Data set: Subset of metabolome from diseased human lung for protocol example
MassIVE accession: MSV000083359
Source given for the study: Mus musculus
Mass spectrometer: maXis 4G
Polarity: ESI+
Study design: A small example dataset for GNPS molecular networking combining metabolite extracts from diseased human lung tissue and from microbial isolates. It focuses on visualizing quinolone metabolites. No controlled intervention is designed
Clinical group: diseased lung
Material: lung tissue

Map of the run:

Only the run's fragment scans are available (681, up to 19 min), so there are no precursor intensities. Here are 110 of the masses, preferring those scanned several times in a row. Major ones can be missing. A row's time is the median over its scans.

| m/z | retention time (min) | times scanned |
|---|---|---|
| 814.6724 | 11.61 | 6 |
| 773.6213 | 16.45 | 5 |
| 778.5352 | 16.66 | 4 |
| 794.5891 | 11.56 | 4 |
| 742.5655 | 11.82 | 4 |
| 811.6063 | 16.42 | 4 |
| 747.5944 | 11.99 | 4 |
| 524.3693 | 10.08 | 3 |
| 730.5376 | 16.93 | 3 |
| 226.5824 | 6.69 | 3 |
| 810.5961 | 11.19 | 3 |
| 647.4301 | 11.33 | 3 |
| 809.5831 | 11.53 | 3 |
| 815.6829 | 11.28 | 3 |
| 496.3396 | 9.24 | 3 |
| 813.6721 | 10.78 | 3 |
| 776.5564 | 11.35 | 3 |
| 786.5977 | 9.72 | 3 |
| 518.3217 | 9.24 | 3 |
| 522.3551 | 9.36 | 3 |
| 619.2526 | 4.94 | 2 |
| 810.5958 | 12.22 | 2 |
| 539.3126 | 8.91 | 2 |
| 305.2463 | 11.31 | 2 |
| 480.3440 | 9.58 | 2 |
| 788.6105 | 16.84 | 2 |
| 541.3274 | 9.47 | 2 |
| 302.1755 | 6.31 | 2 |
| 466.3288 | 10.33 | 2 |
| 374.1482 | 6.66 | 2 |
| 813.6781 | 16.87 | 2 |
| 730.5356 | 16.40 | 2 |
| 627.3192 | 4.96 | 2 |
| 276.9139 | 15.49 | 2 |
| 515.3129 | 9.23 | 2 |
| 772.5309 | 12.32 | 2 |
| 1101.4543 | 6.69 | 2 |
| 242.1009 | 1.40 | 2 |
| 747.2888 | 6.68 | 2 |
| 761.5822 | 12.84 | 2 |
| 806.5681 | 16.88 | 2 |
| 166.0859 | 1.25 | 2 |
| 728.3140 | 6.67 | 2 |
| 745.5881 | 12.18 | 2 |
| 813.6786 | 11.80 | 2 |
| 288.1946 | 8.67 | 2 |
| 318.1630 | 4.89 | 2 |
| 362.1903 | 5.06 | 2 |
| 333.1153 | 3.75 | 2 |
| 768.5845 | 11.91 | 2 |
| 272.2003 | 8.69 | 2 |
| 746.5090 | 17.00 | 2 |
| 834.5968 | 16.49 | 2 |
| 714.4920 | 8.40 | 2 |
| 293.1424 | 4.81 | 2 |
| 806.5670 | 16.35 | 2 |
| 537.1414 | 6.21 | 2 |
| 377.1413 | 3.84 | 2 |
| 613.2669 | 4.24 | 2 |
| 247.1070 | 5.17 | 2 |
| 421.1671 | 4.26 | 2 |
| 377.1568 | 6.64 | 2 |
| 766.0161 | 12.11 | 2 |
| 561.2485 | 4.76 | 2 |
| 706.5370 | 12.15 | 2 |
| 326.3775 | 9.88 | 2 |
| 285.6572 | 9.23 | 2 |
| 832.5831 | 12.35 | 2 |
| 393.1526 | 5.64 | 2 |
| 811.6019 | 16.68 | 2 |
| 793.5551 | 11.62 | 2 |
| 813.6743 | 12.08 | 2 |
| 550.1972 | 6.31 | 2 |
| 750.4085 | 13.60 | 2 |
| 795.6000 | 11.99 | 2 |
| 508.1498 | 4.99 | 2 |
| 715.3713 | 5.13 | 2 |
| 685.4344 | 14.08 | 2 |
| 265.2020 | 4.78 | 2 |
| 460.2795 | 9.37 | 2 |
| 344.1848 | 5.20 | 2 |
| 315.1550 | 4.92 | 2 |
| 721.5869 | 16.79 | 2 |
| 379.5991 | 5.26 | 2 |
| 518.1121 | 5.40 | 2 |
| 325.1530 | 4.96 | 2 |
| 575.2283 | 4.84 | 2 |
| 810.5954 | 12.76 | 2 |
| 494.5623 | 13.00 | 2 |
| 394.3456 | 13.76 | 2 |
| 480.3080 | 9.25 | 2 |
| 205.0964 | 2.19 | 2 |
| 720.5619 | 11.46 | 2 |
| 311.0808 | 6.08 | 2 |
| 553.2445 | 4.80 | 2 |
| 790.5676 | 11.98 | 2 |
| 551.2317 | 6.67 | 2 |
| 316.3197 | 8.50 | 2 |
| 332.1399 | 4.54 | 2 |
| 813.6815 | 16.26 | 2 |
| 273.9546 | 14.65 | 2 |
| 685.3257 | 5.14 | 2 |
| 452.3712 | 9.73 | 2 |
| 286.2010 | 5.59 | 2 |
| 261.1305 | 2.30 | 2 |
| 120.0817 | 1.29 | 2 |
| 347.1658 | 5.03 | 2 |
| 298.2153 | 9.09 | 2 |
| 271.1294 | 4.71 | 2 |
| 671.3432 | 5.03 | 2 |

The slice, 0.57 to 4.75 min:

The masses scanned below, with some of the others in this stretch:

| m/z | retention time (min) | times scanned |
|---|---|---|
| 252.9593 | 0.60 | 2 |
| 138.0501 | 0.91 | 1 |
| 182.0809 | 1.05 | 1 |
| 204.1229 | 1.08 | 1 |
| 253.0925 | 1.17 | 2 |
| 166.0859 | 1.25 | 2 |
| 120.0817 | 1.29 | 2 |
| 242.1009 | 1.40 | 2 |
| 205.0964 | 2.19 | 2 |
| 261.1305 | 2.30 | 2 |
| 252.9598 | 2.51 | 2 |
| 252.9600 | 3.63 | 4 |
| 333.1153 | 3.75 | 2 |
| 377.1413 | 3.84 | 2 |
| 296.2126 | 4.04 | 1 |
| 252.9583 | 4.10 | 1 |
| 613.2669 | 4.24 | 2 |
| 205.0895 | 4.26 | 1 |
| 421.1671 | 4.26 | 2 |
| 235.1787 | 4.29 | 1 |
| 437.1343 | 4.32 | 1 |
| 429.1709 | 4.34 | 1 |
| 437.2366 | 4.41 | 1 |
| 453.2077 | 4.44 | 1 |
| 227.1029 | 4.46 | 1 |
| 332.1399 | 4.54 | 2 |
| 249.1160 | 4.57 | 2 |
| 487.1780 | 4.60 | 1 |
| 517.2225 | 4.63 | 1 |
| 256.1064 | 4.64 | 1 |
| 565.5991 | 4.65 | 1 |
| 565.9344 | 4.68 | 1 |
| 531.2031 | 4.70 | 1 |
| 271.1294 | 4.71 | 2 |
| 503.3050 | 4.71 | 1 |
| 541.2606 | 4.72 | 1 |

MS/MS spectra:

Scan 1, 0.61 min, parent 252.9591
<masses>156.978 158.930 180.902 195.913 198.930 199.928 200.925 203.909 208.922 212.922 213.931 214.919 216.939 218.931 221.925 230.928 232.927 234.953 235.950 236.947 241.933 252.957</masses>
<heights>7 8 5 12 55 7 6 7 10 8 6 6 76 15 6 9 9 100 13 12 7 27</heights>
Reads as inorganic or metal-containing ion. Estimated probability 0.80.

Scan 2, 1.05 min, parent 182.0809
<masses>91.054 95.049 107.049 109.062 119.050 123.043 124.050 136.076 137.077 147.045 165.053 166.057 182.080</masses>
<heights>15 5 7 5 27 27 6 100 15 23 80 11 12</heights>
Ion formula C9H12NO3+; adduct and structure open. Estimated probability 1.00. Likely class: Carboxylic acids and derivatives.
Peak assignments:
  91.054: C7H7+ (loss of C2H5NO3)
  95.049: C6H7O+ (loss of C3H5NO2)
  107.049: C7H7O+ (loss of C2H5NO2)
  119.050: C8H7O+ (loss of CH5NO2)
  123.043: C7H7O2+ (loss of C2H5NO)
  136.076: C8H10NO+ (loss of CH2O2)
  147.045: C9H7O2+ (loss of H2O + NH3)
  165.053: C9H9O3+ (loss of NH3)
  182.080: C9H12NO3+ precursor

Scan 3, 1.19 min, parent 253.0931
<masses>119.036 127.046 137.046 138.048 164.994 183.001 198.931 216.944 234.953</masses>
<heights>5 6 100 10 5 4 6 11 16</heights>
C10H13N4O4+; most likely C10H12N4O4 as [M+H]+. No structure assigned. Estimated probability 0.92.
Peak assignments:
  119.036: C5H3N4+
  137.046: C5H5N4O+

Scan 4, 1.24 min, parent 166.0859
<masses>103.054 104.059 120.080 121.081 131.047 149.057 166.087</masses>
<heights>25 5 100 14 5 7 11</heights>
Ion formula C9H12NO2+; adduct and structure open. Estimated probability 1.00. Likely class: Carboxylic acids and derivatives.
Peak assignments:
  103.054: C8H7+ (loss of CH5NO2)
  120.080: C8H10N+ (loss of CH2O2)
  131.047: C9H7O+ (loss of H2O + NH3)
  166.087: C9H12NO2+ precursor

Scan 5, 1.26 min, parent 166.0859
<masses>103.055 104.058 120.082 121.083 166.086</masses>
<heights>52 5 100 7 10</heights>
Phenylalanine, C9H11NO2, [M+H]+, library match (level 2). SMILES NC(Cc1ccccc1)C(=O)O. Compound class: Organic acids and derivatives / Carboxylic acids and derivatives.
Peak assignments:
  103.055: C8H7+ (loss of CH5NO2)
  120.082: C8H10N+ (loss of CH2O2)
  166.086: C9H12NO2+ precursor

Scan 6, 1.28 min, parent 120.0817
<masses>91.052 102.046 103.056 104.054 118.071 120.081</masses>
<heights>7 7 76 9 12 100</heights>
Ion formula C8H10N+; adduct and structure open. Possibly formed in the source. Estimated probability 0.90.
Peak assignments:
  103.056: C8H7+ (loss of NH3)
  120.081: C8H10N+ precursor

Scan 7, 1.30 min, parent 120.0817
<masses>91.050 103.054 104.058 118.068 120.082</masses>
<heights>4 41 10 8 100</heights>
Ion formula C8H10N+; adduct and structure open. Possibly formed in the source. Estimated probability 0.96.
Peak assignments:
  103.054: C8H7+ (loss of NH3)
  120.082: C8H10N+ precursor

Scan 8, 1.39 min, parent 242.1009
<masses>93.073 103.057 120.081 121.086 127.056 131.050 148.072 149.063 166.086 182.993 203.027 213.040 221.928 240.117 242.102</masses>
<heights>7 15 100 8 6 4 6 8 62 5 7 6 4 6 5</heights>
Candidate ion formulas, none certain: C11H16NO5+, score 0.31.

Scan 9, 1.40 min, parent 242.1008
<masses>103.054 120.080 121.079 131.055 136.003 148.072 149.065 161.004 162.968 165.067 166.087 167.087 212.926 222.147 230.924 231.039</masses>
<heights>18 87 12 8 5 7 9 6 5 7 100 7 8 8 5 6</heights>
Candidate ion formulas, none certain: C11H16NO5+, score 0.42.

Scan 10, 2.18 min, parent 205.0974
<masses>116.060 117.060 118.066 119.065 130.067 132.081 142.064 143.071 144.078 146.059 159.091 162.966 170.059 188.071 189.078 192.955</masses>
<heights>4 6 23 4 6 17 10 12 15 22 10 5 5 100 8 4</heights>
Formula C11H12N2O2, ion [M+H]+. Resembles Tryptophan (NC(Cc1c[nH]c2ccccc12)C(=O)O) but not peak for peak; possibly an isomer. Compound class: Indoles and derivatives.
Peak assignments:
  118.066: C8H8N+ (loss of C3H5NO2)
  130.067: C9H8N+ (loss of C2H5NO2)
  132.081: C9H10N+ (loss of C2H3NO2)
  142.064: C10H8N+ (loss of CH5NO2)
  146.059: C9H8NO+ (loss of C2H5NO)
  159.091: C10H11N2+ (loss of CH2O2)
  170.059: C11H8NO+ (loss of H2O + NH3)
  188.071: C11H10NO2+ (loss of NH3)

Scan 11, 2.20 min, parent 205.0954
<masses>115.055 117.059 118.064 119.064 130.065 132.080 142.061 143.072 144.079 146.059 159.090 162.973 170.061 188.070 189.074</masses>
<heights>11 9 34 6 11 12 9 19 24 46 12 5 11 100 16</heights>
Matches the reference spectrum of Tryptophan. Formula C11H12N2O2, ion [M+H]+, structure NC(Cc1c[nH]c2ccccc12)C(=O)O. Class: Organoheterocyclic compounds > Indoles and derivatives.
Peak assignments:
  115.055: C9H7+ (loss of C2H6N2O2)
  118.064: C8H8N+ (loss of C3H5NO2)
  130.065: C9H8N+ indolylmethyl (quinolinium)
  132.080: C9H10N+ (loss of C2H3NO2)
  146.059: C9H8NO+ (loss of C2H5NO)
  159.090: C10H11N2+ tryptophan immonium
  170.061: C11H8NO+ (loss of H2O + NH3)
  188.070: C11H10NO2+ (loss of NH3)

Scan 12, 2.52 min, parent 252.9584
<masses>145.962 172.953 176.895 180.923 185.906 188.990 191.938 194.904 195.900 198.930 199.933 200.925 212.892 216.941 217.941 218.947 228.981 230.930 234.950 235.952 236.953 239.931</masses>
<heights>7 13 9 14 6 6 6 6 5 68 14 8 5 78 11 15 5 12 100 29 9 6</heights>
Reads as inorganic or metal-containing ion. Estimated probability 0.80.

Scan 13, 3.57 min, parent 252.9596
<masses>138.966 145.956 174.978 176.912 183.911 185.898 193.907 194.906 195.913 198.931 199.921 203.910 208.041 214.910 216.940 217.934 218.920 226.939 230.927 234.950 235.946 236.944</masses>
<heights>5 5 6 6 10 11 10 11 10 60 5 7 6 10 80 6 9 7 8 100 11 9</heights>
Reads as inorganic or metal-containing ion. Estimated probability 0.80.

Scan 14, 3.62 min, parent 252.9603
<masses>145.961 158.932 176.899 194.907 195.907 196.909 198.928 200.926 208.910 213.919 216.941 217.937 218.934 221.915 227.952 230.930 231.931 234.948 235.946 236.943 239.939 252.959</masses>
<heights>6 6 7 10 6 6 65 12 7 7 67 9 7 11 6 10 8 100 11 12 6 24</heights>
Reads as inorganic or metal-containing ion. Estimated probability 0.80.

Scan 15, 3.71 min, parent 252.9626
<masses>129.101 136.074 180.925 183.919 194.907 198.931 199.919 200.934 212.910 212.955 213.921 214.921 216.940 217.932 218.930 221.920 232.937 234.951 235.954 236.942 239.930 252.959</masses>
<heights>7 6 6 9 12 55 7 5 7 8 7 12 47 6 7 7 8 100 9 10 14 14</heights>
Reads as inorganic or metal-containing ion. This scan alone may not settle the call. Estimated probability 0.75.

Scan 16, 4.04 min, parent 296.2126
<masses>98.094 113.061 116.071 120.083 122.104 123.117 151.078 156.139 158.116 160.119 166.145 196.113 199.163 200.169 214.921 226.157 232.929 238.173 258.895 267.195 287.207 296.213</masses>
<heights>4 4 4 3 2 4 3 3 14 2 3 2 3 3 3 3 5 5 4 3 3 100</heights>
Fragments with one fitting formula: 123.117 C9H15+.

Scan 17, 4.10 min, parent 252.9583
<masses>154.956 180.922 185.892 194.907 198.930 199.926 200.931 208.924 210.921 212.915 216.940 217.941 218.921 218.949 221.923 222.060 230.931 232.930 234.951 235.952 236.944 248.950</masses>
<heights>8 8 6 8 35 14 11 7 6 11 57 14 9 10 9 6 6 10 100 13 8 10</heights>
Reads as inorganic or metal-containing ion. Estimated probability 0.80.

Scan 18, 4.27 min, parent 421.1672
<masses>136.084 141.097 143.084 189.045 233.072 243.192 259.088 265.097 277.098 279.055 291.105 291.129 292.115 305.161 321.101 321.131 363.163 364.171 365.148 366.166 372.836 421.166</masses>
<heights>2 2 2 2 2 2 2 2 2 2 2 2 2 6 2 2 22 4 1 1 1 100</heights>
Unassigned.

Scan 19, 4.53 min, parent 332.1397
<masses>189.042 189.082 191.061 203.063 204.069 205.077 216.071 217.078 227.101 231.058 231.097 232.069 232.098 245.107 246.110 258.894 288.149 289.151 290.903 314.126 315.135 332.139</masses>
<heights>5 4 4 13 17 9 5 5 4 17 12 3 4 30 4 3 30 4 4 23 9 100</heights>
C17H19FN3O3+; most likely C17H18FN3O3 as [M+H]+. No structure assigned. Estimated probability 0.96. Likely class: Quinolines and derivatives.
Peak assignments:
  189.082: C11H10FN2+
  191.061: C10H8FN2O+
  231.058: C12H8FN2O2+
  232.069: C11H10N3O3+
  288.149: C16H19FN3O+ (loss of CO2)
  314.126: C17H17FN3O2+ (loss of H2O)
  332.139: C17H19FN3O3+ precursor

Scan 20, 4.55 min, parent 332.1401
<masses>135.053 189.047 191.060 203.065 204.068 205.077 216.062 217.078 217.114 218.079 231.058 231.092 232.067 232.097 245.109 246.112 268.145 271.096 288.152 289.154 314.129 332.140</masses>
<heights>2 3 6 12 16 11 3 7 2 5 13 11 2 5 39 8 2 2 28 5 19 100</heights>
C17H19FN3O3+; most likely C17H18FN3O3 as [M+H]+. No structure assigned. Estimated probability 0.98. Likely class: Quinolines and derivatives.
Peak assignments:
  189.047: C10H6FN2O+
  191.060: C10H8FN2O+
  217.078: C12H10FN2O+
  217.114: C13H14FN2+
  218.079: C12H12NO3+
  231.058: C12H8FN2O2+
  288.152: C16H19FN3O+ (loss of CO2)
  314.129: C17H17FN3O2+ (loss of H2O)
  332.140: C17H19FN3O3+ precursor

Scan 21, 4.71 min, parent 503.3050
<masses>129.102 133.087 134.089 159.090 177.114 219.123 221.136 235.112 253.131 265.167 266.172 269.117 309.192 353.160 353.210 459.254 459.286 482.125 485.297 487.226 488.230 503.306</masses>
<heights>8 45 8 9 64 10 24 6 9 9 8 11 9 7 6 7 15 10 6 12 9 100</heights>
Candidate ion formulas, none certain: C23H43N4O8+, score 0.11; C27H43N4O3S+, score 0.11.

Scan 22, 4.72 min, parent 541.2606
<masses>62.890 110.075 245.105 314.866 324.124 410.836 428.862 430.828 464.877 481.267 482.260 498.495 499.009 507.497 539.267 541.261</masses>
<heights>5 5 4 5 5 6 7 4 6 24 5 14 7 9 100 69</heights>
Ion formula C22H46KO12+; adduct and structure open. Another ion of the same compound would help confirm this.

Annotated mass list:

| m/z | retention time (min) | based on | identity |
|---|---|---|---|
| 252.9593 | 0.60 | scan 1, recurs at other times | probably an inorganic or metal-containing ion (perhaps background, or a peak's tail) |
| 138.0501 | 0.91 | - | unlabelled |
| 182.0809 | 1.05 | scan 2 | C9H12NO3+ |
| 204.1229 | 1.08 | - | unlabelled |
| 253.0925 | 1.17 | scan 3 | probably C10H12N4O4 [M+H]+ |
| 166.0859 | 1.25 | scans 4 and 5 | putatively Phenylalanine, C9H11NO2 [M+H]+ |
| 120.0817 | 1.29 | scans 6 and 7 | probably C8H10N+ |
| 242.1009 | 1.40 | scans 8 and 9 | unlabelled |
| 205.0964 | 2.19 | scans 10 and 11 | putatively Tryptophan, C11H12N2O2 [M+H]+ |
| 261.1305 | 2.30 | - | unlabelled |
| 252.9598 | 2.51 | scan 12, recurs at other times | probably an inorganic or metal-containing ion (perhaps background, or a peak's tail) |
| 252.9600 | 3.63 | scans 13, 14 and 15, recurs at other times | probably an inorganic or metal-containing ion (perhaps background, or a peak's tail) |
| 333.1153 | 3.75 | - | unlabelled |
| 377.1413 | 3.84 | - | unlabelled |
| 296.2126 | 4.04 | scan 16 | unlabelled |
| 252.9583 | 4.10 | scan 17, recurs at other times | probably an inorganic or metal-containing ion (perhaps background, or a peak's tail) |
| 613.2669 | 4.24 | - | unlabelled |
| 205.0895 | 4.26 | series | likely an ethoxylated polymer, in a series with steps of C2H4O |
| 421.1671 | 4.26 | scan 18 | unlabelled |
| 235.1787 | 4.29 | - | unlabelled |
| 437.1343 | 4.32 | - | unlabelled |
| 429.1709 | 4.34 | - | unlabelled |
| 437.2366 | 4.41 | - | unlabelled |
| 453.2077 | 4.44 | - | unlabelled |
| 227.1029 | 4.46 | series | likely an ethoxylated polymer, in a series with steps of C2H4O |
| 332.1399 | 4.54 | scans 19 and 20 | probably C17H18FN3O3 [M+H]+ |
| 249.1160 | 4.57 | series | likely an ethoxylated polymer, in a series with steps of C2H4O |
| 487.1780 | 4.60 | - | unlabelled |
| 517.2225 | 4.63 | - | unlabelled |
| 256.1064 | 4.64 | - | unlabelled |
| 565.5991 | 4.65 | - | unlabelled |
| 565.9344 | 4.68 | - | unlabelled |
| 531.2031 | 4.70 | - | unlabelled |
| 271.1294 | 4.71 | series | likely an ethoxylated polymer, in a series with steps of C2H4O |
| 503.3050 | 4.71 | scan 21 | unlabelled |
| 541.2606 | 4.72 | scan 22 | probably C22H46KO12+ |